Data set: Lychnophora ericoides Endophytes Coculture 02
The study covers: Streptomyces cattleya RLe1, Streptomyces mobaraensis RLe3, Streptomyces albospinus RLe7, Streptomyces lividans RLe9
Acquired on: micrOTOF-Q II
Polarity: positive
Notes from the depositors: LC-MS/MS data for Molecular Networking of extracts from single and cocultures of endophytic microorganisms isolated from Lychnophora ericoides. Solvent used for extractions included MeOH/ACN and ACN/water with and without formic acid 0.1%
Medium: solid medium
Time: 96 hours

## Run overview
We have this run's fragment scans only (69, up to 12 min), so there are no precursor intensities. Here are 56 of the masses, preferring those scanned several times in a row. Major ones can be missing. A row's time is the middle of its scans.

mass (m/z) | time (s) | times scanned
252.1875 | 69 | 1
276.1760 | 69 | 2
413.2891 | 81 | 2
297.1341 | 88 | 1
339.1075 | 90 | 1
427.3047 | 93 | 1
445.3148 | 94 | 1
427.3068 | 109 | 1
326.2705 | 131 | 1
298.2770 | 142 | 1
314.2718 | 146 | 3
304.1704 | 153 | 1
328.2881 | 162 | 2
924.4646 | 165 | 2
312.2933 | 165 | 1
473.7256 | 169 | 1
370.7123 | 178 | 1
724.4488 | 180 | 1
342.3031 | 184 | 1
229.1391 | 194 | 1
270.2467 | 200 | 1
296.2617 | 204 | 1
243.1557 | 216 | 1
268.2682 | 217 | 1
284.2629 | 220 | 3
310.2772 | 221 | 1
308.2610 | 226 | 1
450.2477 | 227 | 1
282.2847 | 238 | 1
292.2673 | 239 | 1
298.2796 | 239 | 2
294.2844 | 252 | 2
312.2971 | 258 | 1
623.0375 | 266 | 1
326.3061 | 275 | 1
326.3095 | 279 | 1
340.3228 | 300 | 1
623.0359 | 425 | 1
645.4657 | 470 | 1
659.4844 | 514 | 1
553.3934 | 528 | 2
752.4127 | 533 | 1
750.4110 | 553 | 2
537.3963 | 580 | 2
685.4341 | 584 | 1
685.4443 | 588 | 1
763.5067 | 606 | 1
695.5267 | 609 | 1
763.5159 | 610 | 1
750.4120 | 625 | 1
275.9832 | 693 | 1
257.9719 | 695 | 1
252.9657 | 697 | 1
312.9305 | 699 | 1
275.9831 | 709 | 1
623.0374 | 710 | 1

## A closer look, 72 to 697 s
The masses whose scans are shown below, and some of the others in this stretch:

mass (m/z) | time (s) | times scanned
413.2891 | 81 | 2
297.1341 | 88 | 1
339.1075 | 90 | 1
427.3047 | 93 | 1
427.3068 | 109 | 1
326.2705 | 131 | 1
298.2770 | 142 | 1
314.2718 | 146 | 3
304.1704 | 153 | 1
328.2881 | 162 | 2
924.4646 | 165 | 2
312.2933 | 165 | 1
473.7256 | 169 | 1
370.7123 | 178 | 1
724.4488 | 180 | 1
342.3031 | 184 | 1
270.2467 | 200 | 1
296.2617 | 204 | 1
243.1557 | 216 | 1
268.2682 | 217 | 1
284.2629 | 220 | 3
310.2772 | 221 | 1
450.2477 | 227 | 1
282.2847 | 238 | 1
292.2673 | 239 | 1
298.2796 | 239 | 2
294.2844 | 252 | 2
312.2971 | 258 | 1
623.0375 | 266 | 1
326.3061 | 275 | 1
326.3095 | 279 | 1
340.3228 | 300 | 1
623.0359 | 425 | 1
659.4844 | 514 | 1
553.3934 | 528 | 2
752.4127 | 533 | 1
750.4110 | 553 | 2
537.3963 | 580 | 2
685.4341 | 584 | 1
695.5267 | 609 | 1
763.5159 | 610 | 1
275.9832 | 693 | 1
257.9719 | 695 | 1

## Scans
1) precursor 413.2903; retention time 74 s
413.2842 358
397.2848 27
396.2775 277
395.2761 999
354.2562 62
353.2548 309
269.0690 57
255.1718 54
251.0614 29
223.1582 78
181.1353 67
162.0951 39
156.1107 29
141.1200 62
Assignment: Level 2: Leupeptin analogue LVR (or VLR) | C19H36N6O4 | [M+H]+ | O=C(NC(C=O)CCCN=C(N)N)C(NC(=O)C(CC(C)C)NC(C)=O)C(C)C Isomers are not excluded.
Assigned peaks:
  413.2842 C19H37N6O4+ (precursor)
  395.2761 C19H35N6O3+
  353.2548 C18H33N4O3+
  181.1353 C10H17N2O+

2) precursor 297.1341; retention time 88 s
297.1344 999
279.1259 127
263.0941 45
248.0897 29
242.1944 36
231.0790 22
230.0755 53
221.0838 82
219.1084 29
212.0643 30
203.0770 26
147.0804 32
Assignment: Candidate ion formulas, none certain: C15H22ClN2O2+, score 0.14.

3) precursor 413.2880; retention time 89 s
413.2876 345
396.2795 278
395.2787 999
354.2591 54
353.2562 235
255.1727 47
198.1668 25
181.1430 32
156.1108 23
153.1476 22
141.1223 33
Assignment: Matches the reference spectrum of Leupeptin analogue LVR (or VLR). Formula C19H36N6O4, ion [M+H]+, structure CC(=O)NC(CC(C)C)C(=O)NC(C(=O)NC(C=O)CCCN=C(N)N)C(C)C. Regioisomers cannot be ruled out by MS2.
Assigned peaks:
  413.2876 C19H37N6O4+ (precursor)
  395.2787 C19H35N6O3+
  353.2562 C18H33N4O3+

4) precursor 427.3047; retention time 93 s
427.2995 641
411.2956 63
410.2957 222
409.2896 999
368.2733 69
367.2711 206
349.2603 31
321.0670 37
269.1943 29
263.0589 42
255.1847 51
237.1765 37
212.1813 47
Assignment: Composition C20H39N6O4+; not identified further. Class: Carboxylic acids and derivatives.
Assigned peaks:
  427.2995 C20H39N6O4+ (precursor)
  409.2896 C20H37N6O3+
  367.2711 C19H35N4O3+
  255.1847 C17H23N2+

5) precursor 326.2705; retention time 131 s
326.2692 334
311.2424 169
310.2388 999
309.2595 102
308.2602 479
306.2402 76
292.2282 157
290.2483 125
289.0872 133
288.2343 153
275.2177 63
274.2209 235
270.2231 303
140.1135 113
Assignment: Precursor loses H2O to 308.2602, 2 H2O to 290.2483. Candidate ion formulas, none certain: C19H36NO3+, score 0.94. The first would be C19H35NO3 as [M+H]+. Assuming C19H36NO3+: assigned ions: 310.2388 C18H32NO3+, 308.2602 C19H34NO2+, 292.2282 C18H30NO2+, 290.2483 C19H32NO+.

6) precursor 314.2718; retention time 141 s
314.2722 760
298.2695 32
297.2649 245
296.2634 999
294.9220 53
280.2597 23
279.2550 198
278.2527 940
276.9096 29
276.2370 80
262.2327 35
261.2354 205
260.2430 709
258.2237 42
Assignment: Precursor loses H2O to 296.2634, 2 H2O to 278.2527.

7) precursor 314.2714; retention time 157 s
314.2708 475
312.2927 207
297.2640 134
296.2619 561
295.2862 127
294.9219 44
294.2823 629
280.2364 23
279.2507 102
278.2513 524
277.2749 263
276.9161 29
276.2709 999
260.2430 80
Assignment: Precursor loses H2O to 296.2619, 2 H2O to 278.2513.

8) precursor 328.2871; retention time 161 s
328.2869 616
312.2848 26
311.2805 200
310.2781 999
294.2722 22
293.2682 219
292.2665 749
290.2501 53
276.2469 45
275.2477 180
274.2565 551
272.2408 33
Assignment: Precursor loses H2O to 310.2781, 2 H2O to 292.2665, 3 H2O to 274.2565.

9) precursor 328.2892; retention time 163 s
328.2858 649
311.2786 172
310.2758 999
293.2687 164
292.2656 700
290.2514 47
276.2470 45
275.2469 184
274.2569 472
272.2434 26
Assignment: Precursor loses 2 H2O to 292.2656, 3 H2O to 274.2569.

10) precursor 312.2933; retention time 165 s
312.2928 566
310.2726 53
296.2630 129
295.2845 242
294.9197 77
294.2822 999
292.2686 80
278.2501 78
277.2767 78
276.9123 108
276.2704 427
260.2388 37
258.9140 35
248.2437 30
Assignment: Precursor loses H2O to 294.2822, 2 H2O to 276.2704.

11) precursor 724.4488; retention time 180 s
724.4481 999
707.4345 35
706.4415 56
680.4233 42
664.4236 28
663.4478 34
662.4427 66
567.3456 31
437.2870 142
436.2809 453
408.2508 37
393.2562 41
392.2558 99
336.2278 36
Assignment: Level 4: C46H56F3N3O | [M+H]+.
Assigned peaks:
  724.4481 C46H57F3N3O+ (precursor)
  706.4415 C46H55F3N3+
  680.4233 C44H53F3N3+
  663.4478 C45H57F2N2+
  567.3456 C39H45F2O+
  392.2558 C24H33F3N+

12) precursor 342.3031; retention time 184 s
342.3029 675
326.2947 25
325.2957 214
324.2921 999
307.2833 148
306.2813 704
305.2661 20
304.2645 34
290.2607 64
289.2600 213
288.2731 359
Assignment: Precursor loses H2O to 324.2921, 2 H2O to 306.2813, 3 H2O to 288.2731.

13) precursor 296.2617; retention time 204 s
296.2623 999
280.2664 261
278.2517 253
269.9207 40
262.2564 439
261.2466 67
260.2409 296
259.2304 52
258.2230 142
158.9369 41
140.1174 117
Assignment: Precursor loses H2O to 278.2517, 2 H2O to 260.2409.

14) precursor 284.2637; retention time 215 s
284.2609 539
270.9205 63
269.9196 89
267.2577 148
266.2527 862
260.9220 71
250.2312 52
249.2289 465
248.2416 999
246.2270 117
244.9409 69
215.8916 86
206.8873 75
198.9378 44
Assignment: Precursor loses H2O to 266.2527, 2 H2O to 248.2416.

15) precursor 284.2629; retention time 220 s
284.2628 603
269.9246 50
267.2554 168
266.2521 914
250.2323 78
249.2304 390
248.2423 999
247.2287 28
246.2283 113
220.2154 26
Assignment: Precursor loses H2O to 266.2521, 2 H2O to 248.2423.

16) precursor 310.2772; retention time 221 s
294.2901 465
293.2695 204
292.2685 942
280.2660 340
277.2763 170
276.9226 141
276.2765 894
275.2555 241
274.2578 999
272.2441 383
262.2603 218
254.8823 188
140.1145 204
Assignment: Precursor loses H2O to 292.2685, CH2O to 280.2660, 2 H2O to 274.2578.

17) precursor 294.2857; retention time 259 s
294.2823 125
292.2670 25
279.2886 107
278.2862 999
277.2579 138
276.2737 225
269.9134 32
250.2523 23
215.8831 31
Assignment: Precursor loses NH3 to 277.2579, H2O to 276.2737.

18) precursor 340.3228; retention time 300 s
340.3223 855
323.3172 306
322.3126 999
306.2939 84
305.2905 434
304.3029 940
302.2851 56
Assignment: Tentative composition C21H42NO2+.
Assigned peaks:
  340.3223 C21H42NO2+ (precursor)
  322.3126 C21H40NO+
  304.3029 C21H38N+

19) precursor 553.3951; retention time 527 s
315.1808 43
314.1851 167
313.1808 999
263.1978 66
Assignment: Likely formula C30H58O5S ([M+Na]+, ion C30H58NaO5S+).
Ranked candidates for C30H58O5S [M+Na]+:
  Didodecyl 3,3'-sulphinylbispropionate, CCCCCCCCCCCCOC(=O)CC[S+]([O-])CCC(=O)OCCCCCCCCCCCC: 37%
  none of these: 63%

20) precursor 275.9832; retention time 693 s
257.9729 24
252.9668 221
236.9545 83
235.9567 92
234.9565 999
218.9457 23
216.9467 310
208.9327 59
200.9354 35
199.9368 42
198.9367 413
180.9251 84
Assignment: Likely inorganic or metal-containing ion.

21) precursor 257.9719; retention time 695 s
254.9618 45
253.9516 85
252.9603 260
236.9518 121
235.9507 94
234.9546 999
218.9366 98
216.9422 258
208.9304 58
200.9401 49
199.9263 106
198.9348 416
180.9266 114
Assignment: Likely inorganic or metal-containing ion.

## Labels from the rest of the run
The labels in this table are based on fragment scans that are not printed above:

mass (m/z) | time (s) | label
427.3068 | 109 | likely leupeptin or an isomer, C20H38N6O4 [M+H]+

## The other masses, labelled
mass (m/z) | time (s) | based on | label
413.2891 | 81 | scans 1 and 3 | putatively Leupeptin analogue LVR (or VLR) or an isomer, C19H36N6O4 [M+H]+
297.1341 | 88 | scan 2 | not assigned
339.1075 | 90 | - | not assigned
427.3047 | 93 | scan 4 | C20H39N6O4+
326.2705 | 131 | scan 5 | not assigned
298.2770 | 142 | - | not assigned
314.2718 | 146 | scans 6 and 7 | not assigned
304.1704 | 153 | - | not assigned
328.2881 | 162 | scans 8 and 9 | not assigned
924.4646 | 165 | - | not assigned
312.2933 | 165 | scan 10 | not assigned
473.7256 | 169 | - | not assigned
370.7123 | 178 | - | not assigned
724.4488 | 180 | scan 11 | probably C46H56F3N3O [M+H]+
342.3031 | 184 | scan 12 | not assigned
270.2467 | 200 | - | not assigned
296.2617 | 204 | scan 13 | not assigned
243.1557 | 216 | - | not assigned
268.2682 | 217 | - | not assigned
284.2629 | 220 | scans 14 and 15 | not assigned
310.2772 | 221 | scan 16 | not assigned
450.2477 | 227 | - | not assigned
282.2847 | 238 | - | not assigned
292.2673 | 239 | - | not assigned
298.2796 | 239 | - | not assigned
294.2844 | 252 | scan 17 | not assigned
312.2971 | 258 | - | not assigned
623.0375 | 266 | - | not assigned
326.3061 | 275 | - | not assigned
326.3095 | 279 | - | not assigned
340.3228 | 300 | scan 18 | tentatively C21H42NO2+
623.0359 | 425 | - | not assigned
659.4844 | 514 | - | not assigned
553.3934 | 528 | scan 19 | probably C30H58O5S [M+Na]+
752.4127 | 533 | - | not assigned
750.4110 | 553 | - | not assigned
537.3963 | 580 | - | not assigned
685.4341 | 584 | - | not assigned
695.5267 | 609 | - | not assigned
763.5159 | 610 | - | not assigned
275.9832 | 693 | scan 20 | probably an inorganic or metal-containing ion
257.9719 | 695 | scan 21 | probably an inorganic or metal-containing ion